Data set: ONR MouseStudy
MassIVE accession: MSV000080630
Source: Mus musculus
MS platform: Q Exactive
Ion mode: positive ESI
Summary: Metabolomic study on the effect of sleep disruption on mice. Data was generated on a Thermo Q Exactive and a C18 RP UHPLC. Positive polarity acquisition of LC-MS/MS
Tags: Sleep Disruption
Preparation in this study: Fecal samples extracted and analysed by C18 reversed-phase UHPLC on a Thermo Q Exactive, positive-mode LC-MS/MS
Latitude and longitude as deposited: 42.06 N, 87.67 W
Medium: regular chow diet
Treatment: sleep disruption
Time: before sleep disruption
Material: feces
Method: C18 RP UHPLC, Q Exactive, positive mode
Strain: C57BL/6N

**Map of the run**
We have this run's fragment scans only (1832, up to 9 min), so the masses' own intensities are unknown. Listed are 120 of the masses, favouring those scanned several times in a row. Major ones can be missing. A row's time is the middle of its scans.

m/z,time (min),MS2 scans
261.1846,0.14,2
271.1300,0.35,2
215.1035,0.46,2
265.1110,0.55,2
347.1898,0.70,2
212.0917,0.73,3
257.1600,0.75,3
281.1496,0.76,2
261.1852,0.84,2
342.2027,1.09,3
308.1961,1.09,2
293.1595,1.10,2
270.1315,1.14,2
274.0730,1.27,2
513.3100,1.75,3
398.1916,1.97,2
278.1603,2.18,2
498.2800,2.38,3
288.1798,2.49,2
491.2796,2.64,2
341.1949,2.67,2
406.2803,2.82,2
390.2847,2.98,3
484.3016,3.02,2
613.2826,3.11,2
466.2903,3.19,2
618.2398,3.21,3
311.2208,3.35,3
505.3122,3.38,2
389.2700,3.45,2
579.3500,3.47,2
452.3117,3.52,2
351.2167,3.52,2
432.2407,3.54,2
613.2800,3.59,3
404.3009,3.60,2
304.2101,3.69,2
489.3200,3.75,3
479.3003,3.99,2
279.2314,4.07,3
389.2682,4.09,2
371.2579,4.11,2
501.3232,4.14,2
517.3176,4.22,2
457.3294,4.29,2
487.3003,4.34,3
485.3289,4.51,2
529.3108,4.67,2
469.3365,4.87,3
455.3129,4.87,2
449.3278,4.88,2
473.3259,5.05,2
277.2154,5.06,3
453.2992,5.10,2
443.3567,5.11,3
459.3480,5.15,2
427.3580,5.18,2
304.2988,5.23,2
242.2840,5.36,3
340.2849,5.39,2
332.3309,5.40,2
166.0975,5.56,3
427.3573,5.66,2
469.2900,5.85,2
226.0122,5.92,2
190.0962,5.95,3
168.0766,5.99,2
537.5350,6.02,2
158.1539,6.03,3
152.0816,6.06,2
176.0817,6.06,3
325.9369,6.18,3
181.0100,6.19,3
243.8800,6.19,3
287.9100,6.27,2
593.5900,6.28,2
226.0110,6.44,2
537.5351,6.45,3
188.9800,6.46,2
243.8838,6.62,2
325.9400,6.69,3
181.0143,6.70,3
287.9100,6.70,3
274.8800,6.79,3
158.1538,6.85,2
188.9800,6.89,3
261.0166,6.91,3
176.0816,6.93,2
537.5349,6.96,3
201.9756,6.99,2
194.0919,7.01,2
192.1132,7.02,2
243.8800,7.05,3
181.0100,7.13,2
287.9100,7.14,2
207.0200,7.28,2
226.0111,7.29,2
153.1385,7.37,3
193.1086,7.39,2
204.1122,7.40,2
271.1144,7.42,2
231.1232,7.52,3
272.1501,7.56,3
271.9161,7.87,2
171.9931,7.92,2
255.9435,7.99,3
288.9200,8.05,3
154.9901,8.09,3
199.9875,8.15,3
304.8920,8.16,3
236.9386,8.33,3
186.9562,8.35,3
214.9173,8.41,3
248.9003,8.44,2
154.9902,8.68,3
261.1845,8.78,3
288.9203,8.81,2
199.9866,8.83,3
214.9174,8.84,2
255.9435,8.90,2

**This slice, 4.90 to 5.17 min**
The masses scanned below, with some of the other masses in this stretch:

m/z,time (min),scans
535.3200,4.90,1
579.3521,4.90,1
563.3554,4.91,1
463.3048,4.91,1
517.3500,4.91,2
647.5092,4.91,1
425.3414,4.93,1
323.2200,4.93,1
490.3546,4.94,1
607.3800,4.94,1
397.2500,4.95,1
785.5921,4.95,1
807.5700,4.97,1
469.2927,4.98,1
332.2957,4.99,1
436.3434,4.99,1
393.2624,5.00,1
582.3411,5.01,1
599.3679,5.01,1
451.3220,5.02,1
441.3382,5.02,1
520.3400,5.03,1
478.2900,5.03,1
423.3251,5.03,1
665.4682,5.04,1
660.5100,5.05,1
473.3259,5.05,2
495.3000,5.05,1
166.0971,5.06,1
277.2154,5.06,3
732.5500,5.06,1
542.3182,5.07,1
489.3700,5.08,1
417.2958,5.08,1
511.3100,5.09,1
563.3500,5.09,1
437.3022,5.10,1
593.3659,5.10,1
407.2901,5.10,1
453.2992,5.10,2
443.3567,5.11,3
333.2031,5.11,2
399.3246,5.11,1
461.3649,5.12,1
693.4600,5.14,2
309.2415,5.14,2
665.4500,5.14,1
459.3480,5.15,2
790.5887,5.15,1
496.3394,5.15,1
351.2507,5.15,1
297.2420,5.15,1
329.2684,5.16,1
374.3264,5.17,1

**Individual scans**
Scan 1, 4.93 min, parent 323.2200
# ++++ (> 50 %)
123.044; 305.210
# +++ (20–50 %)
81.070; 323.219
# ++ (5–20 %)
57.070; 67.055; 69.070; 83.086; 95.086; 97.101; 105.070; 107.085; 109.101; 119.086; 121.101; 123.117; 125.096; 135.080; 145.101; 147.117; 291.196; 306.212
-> The ion is C19H31O4+. (p = 0.99).
Annotated peaks:
- 57.070 C4H9+
- 67.055 C5H7+
- 69.070 C5H9+
- 81.070 C6H9+
- 83.086 C6H11+
- 95.086 C7H11+
- 97.101 C7H13+
- 105.070 C8H9+
- 107.085 C8H11+
- 109.101 C8H13+
- 119.086 C9H11+
- 123.044 C7H7O2+
- 123.117 C9H15+
- 125.096 C8H13O+
- 135.080 C9H11O+
- 145.101 C11H13+
- 147.117 C11H15+
- 291.196 C18H27O3+
- 305.210 C19H29O3+
- 323.219 precursor

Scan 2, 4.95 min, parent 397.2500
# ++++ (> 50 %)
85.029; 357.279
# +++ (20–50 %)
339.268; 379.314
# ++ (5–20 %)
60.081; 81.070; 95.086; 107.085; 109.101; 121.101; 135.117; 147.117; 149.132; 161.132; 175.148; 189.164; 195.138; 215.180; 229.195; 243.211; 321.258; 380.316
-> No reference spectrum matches. No confident formula. Low-mass fragments fit 161.132 C12H17+, 149.132 C11H17+, 147.117 C11H15+, 135.117 C10H15+, 109.101 C8H13+, 107.085 C8H11+, 95.086 C7H11+, 85.029 C4H5O2+, 81.070 C6H9+, 60.081 C3H10N+. Commonly read as 85.029 (the acylcarnitine marker), though other structures fit.

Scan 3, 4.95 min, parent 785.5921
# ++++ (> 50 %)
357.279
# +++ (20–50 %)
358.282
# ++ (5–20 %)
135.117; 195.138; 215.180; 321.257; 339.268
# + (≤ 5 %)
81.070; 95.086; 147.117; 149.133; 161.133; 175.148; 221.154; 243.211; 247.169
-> The ion is C48H81O8+. (p = 1.00). Class: Steroids and steroid derivatives.
Annotated peaks:
- 81.070 C6H9+
- 95.086 C7H11+
- 135.117 C10H15+
- 147.117 C11H15+
- 149.133 C11H17+
- 161.133 C12H17+
- 175.148 C13H19+
- 195.138 C12H19O2+
- 215.180 C16H23+
- 221.154 C14H21O2+
- 243.211 C18H27+
- 247.169 C16H23O2+
- 321.257 C24H33+
- 339.268 C24H35O+
- 357.279 C24H37O2+

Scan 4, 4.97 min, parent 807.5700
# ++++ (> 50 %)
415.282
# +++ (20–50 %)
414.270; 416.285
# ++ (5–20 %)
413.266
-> The ion is C48H80NaO8+. (p = 1.00) Class: Steroids and steroid derivatives.

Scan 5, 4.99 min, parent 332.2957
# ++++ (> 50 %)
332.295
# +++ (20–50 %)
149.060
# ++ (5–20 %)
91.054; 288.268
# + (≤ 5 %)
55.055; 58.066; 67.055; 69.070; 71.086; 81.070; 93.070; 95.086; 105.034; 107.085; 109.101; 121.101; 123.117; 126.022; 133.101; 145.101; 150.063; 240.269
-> Ion formula probably C22H38NO+. This spectrum alone may not be enough to confirm it. (p = 0.62).
Annotated peaks:
- 55.055 C4H7+
- 58.066 C3H8N+
- 67.055 C5H7+
- 69.070 C5H9+
- 71.086 C5H11+
- 81.070 C6H9+
- 91.054 C7H7+
- 93.070 C7H9+
- 95.086 C7H11+
- 105.034 C7H5O+
- 107.085 C8H11+
- 109.101 C8H13+
- 123.117 C9H15+
- 133.101 C10H13+
- 145.101 C11H13+
- 240.269 C16H34N+
- 288.268 C20H34N+
- 332.295 precursor

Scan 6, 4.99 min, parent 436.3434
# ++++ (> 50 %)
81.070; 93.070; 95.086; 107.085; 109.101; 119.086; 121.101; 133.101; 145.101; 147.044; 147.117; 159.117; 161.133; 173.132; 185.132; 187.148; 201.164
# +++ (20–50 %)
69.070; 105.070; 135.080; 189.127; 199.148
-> Ion formula probably C26H46NO4+. This scan alone may not settle the call. (p = 0.81).
Annotated peaks:
- 69.070 C5H9+
- 81.070 C6H9+
- 93.070 C7H9+
- 95.086 C7H11+
- 105.070 C8H9+
- 107.085 C8H11+
- 109.101 C8H13+
- 119.086 C9H11+
- 133.101 C10H13+
- 135.080 C9H11O+
- 145.101 C11H13+
- 147.044 C9H7O2+
- 147.117 C11H15+
- 159.117 C12H15+
- 161.133 C12H17+
- 173.132 C13H17+
- 185.132 C14H17+
- 187.148 C14H19+
- 189.127 C13H17O+
- 199.148 C15H19+
- 201.164 C15H21+

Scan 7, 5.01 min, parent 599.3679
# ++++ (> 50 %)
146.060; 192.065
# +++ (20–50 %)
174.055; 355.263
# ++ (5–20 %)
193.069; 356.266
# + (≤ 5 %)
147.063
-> Ion C34H51N2O7+, likely [M+NH4]+ of C34H47NO7; structure open. (p = 0.96). Class: Steroids and steroid derivatives.
Annotated peaks:
- 146.060 C9H8NO+
- 174.055 C10H8NO2+
- 192.065 C10H10NO3+
- 355.263 C24H35O2+
Candidates for C34H47NO7 [M+NH4]+, with the chance of each:
- CC(CCC(=O)O)C1CCC2C3C(O)CC4CC(OC(=O)CC5C(=O)Nc6ccccc65)CCC4(C)C3CC(O)C12C (in silico), p=0.15
- none of these, p=0.85

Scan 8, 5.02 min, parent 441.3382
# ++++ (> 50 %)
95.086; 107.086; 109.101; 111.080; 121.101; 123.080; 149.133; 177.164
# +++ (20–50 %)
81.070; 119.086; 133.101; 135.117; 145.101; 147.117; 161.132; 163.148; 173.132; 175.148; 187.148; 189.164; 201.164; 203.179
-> The ion is C29H45O3+. (p = 1.00).
Annotated peaks:
- 81.070 C6H9+
- 95.086 C7H11+
- 107.086 C8H11+
- 109.101 C8H13+
- 111.080 C7H11O+
- 119.086 C9H11+
- 123.080 C8H11O+
- 133.101 C10H13+
- 135.117 C10H15+
- 145.101 C11H13+
- 147.117 C11H15+
- 149.133 C11H17+
- 161.132 C12H17+
- 163.148 C12H19+
- 173.132 C13H17+
- 175.148 C13H19+
- 177.164 C13H21+
- 187.148 C14H19+
- 189.164 C14H21+
- 201.164 C15H21+
- 203.179 C15H23+

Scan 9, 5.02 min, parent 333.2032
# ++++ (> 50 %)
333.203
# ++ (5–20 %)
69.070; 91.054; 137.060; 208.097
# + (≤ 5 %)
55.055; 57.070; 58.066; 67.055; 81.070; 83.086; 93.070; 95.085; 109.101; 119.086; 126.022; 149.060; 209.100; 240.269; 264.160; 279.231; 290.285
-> Ion formula probably C18H30NaO4+. (p = 0.59).
Annotated peaks:
- 55.055 C4H7+
- 57.070 C4H9+
- 67.055 C5H7+
- 69.070 C5H9+
- 81.070 C6H9+
- 83.086 C6H11+
- 91.054 C7H7+
- 93.070 C7H9+
- 95.085 C7H11+
- 109.101 C8H13+
- 119.086 C9H11+
- 137.060 C8H9O2+
- 149.060 C9H9O2+
- 333.203 precursor

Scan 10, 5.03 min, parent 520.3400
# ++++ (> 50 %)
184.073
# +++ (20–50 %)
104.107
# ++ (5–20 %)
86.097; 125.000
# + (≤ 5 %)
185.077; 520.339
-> [M+H]+ of LPC 18:2, C26H50NO7P (rule-based lipid annotation).
Annotated peaks:
- 86.097 C5H12N+
- 104.107 C5H14NO+
- 125.000 C2H6O4P+
- 184.073 C5H15NO4P+
- 520.339 precursor

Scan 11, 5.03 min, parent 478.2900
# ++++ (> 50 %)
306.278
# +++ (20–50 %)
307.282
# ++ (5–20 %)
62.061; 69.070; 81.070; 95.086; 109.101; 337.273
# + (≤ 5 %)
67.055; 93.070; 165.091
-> Tentatively GP-NAE 18:2, CCCCCC=CCC=CCCCCCCCC(=O)NCCOP(=O)(O)OCC(O)CO or a related isomer (C23H44NO7P, [M+H]+). (p = 0.55). Class: Glycerophospholipids.
Annotated peaks:
- 62.061 C2H8NO+
- 67.055 C5H7+
- 69.070 C5H9+
- 81.070 C6H9+
- 93.070 C7H9+
- 95.086 C7H11+
- 109.101 C8H13+
- 165.091 C10H13O2+
- 306.278 C20H36NO+
- 337.273 C21H37O3+

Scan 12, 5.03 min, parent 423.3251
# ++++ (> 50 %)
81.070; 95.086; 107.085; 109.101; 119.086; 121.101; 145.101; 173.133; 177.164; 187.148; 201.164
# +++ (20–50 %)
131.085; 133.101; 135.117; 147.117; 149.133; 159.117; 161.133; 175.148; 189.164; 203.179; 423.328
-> The ion is C29H43O2+. (p = 1.00).
Annotated peaks:
- 81.070 C6H9+
- 95.086 C7H11+
- 107.085 C8H11+
- 109.101 C8H13+
- 119.086 C9H11+
- 131.085 C10H11+
- 133.101 C10H13+
- 135.117 C10H15+
- 145.101 C11H13+
- 147.117 C11H15+
- 149.133 C11H17+
- 159.117 C12H15+
- 161.133 C12H17+
- 173.133 C13H17+
- 175.148 C13H19+
- 177.164 C13H21+
- 187.148 C14H19+
- 189.164 C14H21+
- 201.164 C15H21+
- 203.179 C15H23+
- 423.328 precursor

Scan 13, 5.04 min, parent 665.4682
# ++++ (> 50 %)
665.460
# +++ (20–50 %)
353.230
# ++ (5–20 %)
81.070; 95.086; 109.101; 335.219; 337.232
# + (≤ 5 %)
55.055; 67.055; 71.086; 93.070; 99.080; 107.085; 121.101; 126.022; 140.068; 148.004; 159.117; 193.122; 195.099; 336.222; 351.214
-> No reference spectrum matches. No confident formula. Low-mass fragments fit 159.117 C12H15+, 109.101 C8H13+, 107.085 C8H11+, 95.086 C7H11+, 93.070 C7H9+, 81.070 C6H9+, 71.086 C5H11+, 67.055 C5H7+, 55.055 C4H7+.

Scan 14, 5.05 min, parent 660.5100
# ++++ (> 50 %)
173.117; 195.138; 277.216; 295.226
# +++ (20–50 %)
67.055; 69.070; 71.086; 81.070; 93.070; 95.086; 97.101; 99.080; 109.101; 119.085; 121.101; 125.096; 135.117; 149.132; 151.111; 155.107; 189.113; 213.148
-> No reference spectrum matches. Ranked ion formulas (unconfirmed): C40H71NO4P+ 0.14. Low-mass fragments fit 149.132 C11H17+, 135.117 C10H15+, 119.085 C9H11+, 109.101 C8H13+, 97.101 C7H13+, 95.086 C7H11+, 93.070 C7H9+, 81.070 C6H9+, 71.086 C5H11+, 69.070 C5H9+, 67.055 C5H7+.

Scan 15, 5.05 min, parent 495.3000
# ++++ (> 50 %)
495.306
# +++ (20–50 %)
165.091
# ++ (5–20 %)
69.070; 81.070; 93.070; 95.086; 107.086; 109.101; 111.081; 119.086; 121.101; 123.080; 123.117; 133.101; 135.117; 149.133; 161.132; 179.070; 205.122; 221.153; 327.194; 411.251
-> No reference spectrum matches. No confident formula. Low-mass fragments fit 161.132 C12H17+, 149.133 C11H17+, 135.117 C10H15+, 133.101 C10H13+, 123.117 C9H15+, 119.086 C9H11+, 109.101 C8H13+, 107.086 C8H11+, 95.086 C7H11+, 93.070 C7H9+, 81.070 C6H9+, 69.070 C5H9+.

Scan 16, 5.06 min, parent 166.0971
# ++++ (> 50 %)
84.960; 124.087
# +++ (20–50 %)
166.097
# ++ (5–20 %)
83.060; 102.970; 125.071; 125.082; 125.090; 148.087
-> Ion C8H12N3O+, likely [M+H]+ of C8H11N3O; structure open. (p = 0.87).
Annotated peaks:
- 83.060 C4H7N2+
- 124.087 C6H10N3+
- 125.071 C6H9N2O+
- 148.087 C8H10N3+
- 166.097 precursor
Candidates for C8H11N3O [M+H]+, with the chance of each:
- N-(2,4-diaminophenyl)acetamide, CC(=O)Nc1ccc(N)cc1N, p=0.08
- CC(=O)Nc1cnc(C)nc1C (in silico), p=0.05
- N-(2,5-dimethylpyrimidin-4-yl)acetamide, CC(=O)Nc1nc(C)ncc1C (in silico), p=0.03
- none of these, p=0.84

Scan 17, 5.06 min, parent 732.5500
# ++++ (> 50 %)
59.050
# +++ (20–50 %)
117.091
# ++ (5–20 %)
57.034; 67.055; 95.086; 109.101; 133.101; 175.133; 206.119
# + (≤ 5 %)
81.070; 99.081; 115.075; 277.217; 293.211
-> Likely PPG (12), CC(O)COC(C)COC(C)COC(C)COC(C)COC(C)COC(C)COC(C)COC(C)COC(C)COC(C)COC(C)CO (C36H74O13, [M+NH4]+). (p = 0.88). Class: Organooxygen compounds.
Annotated peaks:
- 57.034 C3H5O+
- 59.050 C3H7O+
- 67.055 C5H7+
- 81.070 C6H9+
- 95.086 C7H11+
- 99.081 C6H11O+
- 109.101 C8H13+
- 115.075 C6H11O2+
- 117.091 C6H13O2+
- 133.101 C10H13+
- 175.133 C9H19O3+
- 206.119 C12H16NO2+
- 277.217 C18H29O2+
- 293.211 C18H29O3+
Candidates for C36H74O13 [M+NH4]+, with the chance of each:
- PPG (12), CC(O)COC(C)COC(C)COC(C)COC(C)COC(C)COC(C)COC(C)COC(C)COC(C)COC(C)COC(C)CO, p=0.88
- none of these, p=0.12

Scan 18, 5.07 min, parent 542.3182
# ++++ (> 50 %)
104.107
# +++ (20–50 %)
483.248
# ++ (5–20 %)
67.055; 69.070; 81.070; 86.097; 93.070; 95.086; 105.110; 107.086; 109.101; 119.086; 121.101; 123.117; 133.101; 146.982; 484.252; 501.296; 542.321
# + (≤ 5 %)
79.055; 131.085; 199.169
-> Appears at about the same time as scan 10, and the two masses fit one molecule, C26H50NO7P, as [M+H]+ there and [M+Na]+ here. That would make the ion C26H50NNaO7P+.
Annotated peaks:
- 67.055 C5H7+
- 69.070 C5H9+
- 79.055 C6H7+
- 81.070 C6H9+
- 86.097 C5H12N+
- 93.070 C7H9+
- 95.086 C7H11+
- 104.107 C5H14NO+
- 107.086 C8H11+
- 109.101 C8H13+
- 119.086 C9H11+
- 123.117 C9H15+
- 131.085 C10H11+
- 133.101 C10H13+
- 146.982 C2H5NaO4P+
- 199.169 C12H23O2+
- 483.248 C23H41NaO7P+
- 542.321 precursor

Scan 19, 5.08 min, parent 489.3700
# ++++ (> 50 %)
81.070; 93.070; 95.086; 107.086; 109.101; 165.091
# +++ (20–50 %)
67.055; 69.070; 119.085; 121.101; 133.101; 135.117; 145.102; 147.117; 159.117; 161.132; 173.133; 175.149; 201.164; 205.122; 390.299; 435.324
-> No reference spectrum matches. Ranked ion formulas (unconfirmed): C34H49O2+ 0.41; C29H49N2O4+ 0.08. Low-mass fragments fit 173.133 C13H17+, 161.132 C12H17+, 159.117 C12H15+, 147.117 C11H15+, 145.102 C11H13+, 135.117 C10H15+, 133.101 C10H13+, 119.085 C9H11+, 109.101 C8H13+, 107.086 C8H11+, 95.086 C7H11+, 93.070 C7H9+, 81.070 C6H9+, 69.070 C5H9+, 67.055 C5H7+.

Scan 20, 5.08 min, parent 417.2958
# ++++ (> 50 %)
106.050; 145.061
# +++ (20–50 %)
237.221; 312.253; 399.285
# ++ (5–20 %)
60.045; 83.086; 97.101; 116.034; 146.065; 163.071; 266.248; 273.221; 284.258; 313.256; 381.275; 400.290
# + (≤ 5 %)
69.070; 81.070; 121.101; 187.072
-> Ion C21H41N2O6+, likely [M+H]+ of C21H40N2O6; structure open. (p = 1.00). Class: Carboxylic acids and derivatives.
Annotated peaks:
- 60.045 C2H6NO+
- 69.070 C5H9+
- 81.070 C6H9+
- 83.086 C6H11+
- 97.101 C7H13+
- 106.050 C3H8NO3+
- 116.034 C4H6NO3+
- 145.061 C5H9N2O3+
- 163.071 C5H11N2O4+
- 187.072 C7H11N2O4+
- 237.221 C16H29O+
- 266.248 C17H32NO+
- 273.221 C19H29O+
- 284.258 C17H34NO2+
- 312.253 C18H34NO3+
- 381.275 C21H37N2O4+
- 399.285 C21H39N2O5+
Candidates for C21H40N2O6 [M+H]+, with the chance of each:
- CCCCCCCCCCCCCC(O)CC(=O)NCC(=O)NC(CO)C(=O)O (in silico), p=0.15
- CC(C)CCCCCCCCCCC(O)CC(=O)NCC(=O)NC(CO)C(=O)O (in silico), p=0.06
- none of these, p=0.79

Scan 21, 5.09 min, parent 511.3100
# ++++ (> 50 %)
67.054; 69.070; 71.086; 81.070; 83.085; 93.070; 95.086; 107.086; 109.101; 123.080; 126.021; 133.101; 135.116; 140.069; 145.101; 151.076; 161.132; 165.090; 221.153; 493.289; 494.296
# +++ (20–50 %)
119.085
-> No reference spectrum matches. No confident formula. Low-mass fragments fit 145.101 C11H13+, 135.116 C10H15+, 133.101 C10H13+, 119.085 C9H11+, 109.101 C8H13+, 107.086 C8H11+, 95.086 C7H11+, 93.070 C7H9+, 83.085 C6H11+, 81.070 C6H9+, 71.086 C5H11+, 69.070 C5H9+, 67.054 C5H7+.

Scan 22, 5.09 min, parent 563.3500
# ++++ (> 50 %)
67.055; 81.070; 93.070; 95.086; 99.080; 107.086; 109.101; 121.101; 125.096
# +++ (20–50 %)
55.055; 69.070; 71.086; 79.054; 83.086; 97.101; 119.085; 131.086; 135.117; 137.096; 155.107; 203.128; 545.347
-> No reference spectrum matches. Ranked ion formulas (unconfirmed): C32H52O6P+ 0.24. Low-mass fragments fit 155.107 C9H15O2+, 135.117 C10H15+, 131.086 C10H11+, 119.085 C9H11+, 109.101 C8H13+, 107.086 C8H11+, 97.101 C7H13+, 95.086 C7H11+, 93.070 C7H9+, 83.086 C6H11+, 81.070 C6H9+, 79.054 C6H7+, 71.086 C5H11+, 69.070 C5H9+, 67.055 C5H7+, 55.055 C4H7+.

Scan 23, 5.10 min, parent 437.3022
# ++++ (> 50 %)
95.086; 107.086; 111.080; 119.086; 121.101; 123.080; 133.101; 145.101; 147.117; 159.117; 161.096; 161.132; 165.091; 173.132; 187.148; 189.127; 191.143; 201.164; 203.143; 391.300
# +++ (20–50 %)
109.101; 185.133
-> The ion is C29H41O3+. (p = 1.00).
Annotated peaks:
- 95.086 C7H11+
- 107.086 C8H11+
- 109.101 C8H13+
- 111.080 C7H11O+
- 119.086 C9H11+
- 123.080 C8H11O+
- 133.101 C10H13+
- 145.101 C11H13+
- 147.117 C11H15+
- 159.117 C12H15+
- 161.096 C11H13O+
- 161.132 C12H17+
- 165.091 C10H13O2+
- 173.132 C13H17+
- 185.133 C14H17+
- 187.148 C14H19+
- 189.127 C13H17O+
- 191.143 C13H19O+
- 201.164 C15H21+
- 203.143 C14H19O+
- 391.300 C28H39O+

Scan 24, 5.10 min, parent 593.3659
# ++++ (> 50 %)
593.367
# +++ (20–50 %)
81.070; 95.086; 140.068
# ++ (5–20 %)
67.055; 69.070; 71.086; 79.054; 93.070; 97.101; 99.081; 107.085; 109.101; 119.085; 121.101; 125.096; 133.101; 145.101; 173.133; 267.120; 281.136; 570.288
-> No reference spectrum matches. No confident formula. Low-mass fragments fit 173.133 C13H17+, 145.101 C11H13+, 133.101 C10H13+, 119.085 C9H11+, 109.101 C8H13+, 107.085 C8H11+, 97.101 C7H13+, 95.086 C7H11+, 93.070 C7H9+, 81.070 C6H9+, 79.054 C6H7+, 71.086 C5H11+, 69.070 C5H9+, 67.055 C5H7+.

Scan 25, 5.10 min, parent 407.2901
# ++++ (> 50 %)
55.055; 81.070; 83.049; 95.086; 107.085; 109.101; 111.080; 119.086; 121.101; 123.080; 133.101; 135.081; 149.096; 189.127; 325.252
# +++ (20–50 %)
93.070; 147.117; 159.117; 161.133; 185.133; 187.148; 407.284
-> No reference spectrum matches. No confident formula. Low-mass fragments fit 161.133 C12H17+, 159.117 C12H15+, 147.117 C11H15+, 133.101 C10H13+, 119.086 C9H11+, 109.101 C8H13+, 107.085 C8H11+, 95.086 C7H11+, 93.070 C7H9+, 81.070 C6H9+, 55.055 C4H7+.

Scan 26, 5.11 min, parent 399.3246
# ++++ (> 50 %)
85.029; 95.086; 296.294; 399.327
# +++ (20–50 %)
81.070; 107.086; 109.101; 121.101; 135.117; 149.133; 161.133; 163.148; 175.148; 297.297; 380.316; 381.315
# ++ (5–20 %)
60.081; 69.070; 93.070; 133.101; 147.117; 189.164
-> The ion is C27H43O2+. (p = 1.00).
Annotated peaks:
- 69.070 C5H9+
- 81.070 C6H9+
- 85.029 C4H5O2+
- 93.070 C7H9+
- 95.086 C7H11+
- 107.086 C8H11+
- 109.101 C8H13+
- 133.101 C10H13+
- 135.117 C10H15+
- 147.117 C11H15+
- 149.133 C11H17+
- 161.133 C12H17+
- 163.148 C12H19+
- 175.148 C13H19+
- 189.164 C14H21+
- 381.315 C27H41O+
- 399.327 precursor

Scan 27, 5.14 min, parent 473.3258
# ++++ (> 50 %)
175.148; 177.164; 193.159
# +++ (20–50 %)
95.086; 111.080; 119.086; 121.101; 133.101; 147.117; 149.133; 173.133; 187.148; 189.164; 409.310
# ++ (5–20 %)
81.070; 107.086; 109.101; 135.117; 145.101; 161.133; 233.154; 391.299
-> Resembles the [M+H]+ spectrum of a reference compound (C=C(C)C1CCC2(C(=O)O)CCC3(C)C(CCC4C5(C)CCC(=O)C(C)(C)C5C(O)CC43C)C12, m/z 471.3469); the precursor differs by +O -CH2. (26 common, 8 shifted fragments) Formula C29H44O5, [M+H]+. The link is tentative.
Annotated peaks:
- 81.070 C6H9+
- 95.086 C7H11+
- 107.086 C8H11+
- 109.101 C8H13+
- 111.080 C7H11O+
- 119.086 C9H11+
- 133.101 C10H13+
- 135.117 C10H15+
- 145.101 C11H13+
- 147.117 C11H15+
- 149.133 C11H17+
- 161.133 C12H17+
- 173.133 C13H17+
- 175.148 C13H19+
- 177.164 C13H21+
- 187.148 C14H19+
- 189.164 C14H21+
- 193.159 C13H21O+
- 233.154 C15H21O2+
- 391.299 C28H39O+
- 409.310 C28H41O2+

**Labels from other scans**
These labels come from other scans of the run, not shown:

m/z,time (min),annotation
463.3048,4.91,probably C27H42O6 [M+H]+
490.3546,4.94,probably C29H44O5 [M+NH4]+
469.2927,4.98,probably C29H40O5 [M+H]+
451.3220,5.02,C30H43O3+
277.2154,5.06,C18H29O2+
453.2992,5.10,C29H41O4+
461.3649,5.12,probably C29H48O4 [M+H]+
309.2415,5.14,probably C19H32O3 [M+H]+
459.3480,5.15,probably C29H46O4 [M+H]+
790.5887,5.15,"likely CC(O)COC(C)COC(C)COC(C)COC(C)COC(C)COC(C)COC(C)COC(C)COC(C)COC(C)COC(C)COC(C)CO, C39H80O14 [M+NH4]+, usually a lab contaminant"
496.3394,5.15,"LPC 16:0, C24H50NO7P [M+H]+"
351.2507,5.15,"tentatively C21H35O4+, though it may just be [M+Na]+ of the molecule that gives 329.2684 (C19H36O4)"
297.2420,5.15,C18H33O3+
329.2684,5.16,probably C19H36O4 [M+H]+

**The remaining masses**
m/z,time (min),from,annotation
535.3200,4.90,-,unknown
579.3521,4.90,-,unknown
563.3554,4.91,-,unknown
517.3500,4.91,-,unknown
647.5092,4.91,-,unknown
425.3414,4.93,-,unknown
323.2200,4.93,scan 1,C19H31O4+
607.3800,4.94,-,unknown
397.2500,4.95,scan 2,unknown
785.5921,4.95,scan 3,C48H81O8+
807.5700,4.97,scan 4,C48H80NaO8+
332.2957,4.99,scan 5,tentatively C22H38NO+
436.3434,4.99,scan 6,tentatively C26H46NO4+
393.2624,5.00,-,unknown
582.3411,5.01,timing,probably [M+H]+ of the molecule that gives 599.3679 (C34H47NO7)
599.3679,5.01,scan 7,probably C34H47NO7 [M+NH4]+
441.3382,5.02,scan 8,C29H45O3+
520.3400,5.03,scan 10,"LPC 18:2, C26H50NO7P [M+H]+"
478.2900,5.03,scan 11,"tentatively GP-NAE 18:2 or an isomer, C23H44NO7P [M+H]+"
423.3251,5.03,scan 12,C29H43O2+
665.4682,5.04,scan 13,unknown
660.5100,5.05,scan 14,unknown
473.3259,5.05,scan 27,probably C29H44O5 [M+H]+
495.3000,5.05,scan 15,unknown
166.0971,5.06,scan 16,probably C8H11N3O [M+H]+
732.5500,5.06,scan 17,"likely PPG (12), C36H74O13 [M+NH4]+, usually a lab contaminant"
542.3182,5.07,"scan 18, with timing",probably [M+Na]+ of the molecule that gives 520.3400 (LPC 18:2)
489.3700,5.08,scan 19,unknown
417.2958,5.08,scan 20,probably C21H40N2O6 [M+H]+
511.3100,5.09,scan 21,unknown
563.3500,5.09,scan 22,unknown
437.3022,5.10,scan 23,C29H41O3+
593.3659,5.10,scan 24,unknown
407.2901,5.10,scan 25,unknown
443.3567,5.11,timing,probably [M+H-H2O]+ of the molecule that gives 461.3649 (C29H48O4)
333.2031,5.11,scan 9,tentatively C18H30NaO4+
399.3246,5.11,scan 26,C27H43O2+
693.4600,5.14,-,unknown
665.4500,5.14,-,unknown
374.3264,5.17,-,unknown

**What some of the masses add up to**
- At 5.01 min, 2 masses probably come from one molecule, C34H47NO7: 599.3679 [M+NH4]+ and 582.3411 [M+H]+.
- At 5.03 min, 2 masses probably come from one molecule, LPC 18:2 (C26H50NO7P): 520.3400 [M+H]+ and 542.3182 [M+Na]+.
- At 5.12 min, 2 masses probably come from one molecule, C29H48O4: 461.3649 [M+H]+ and 443.3567 [M+H-H2O]+.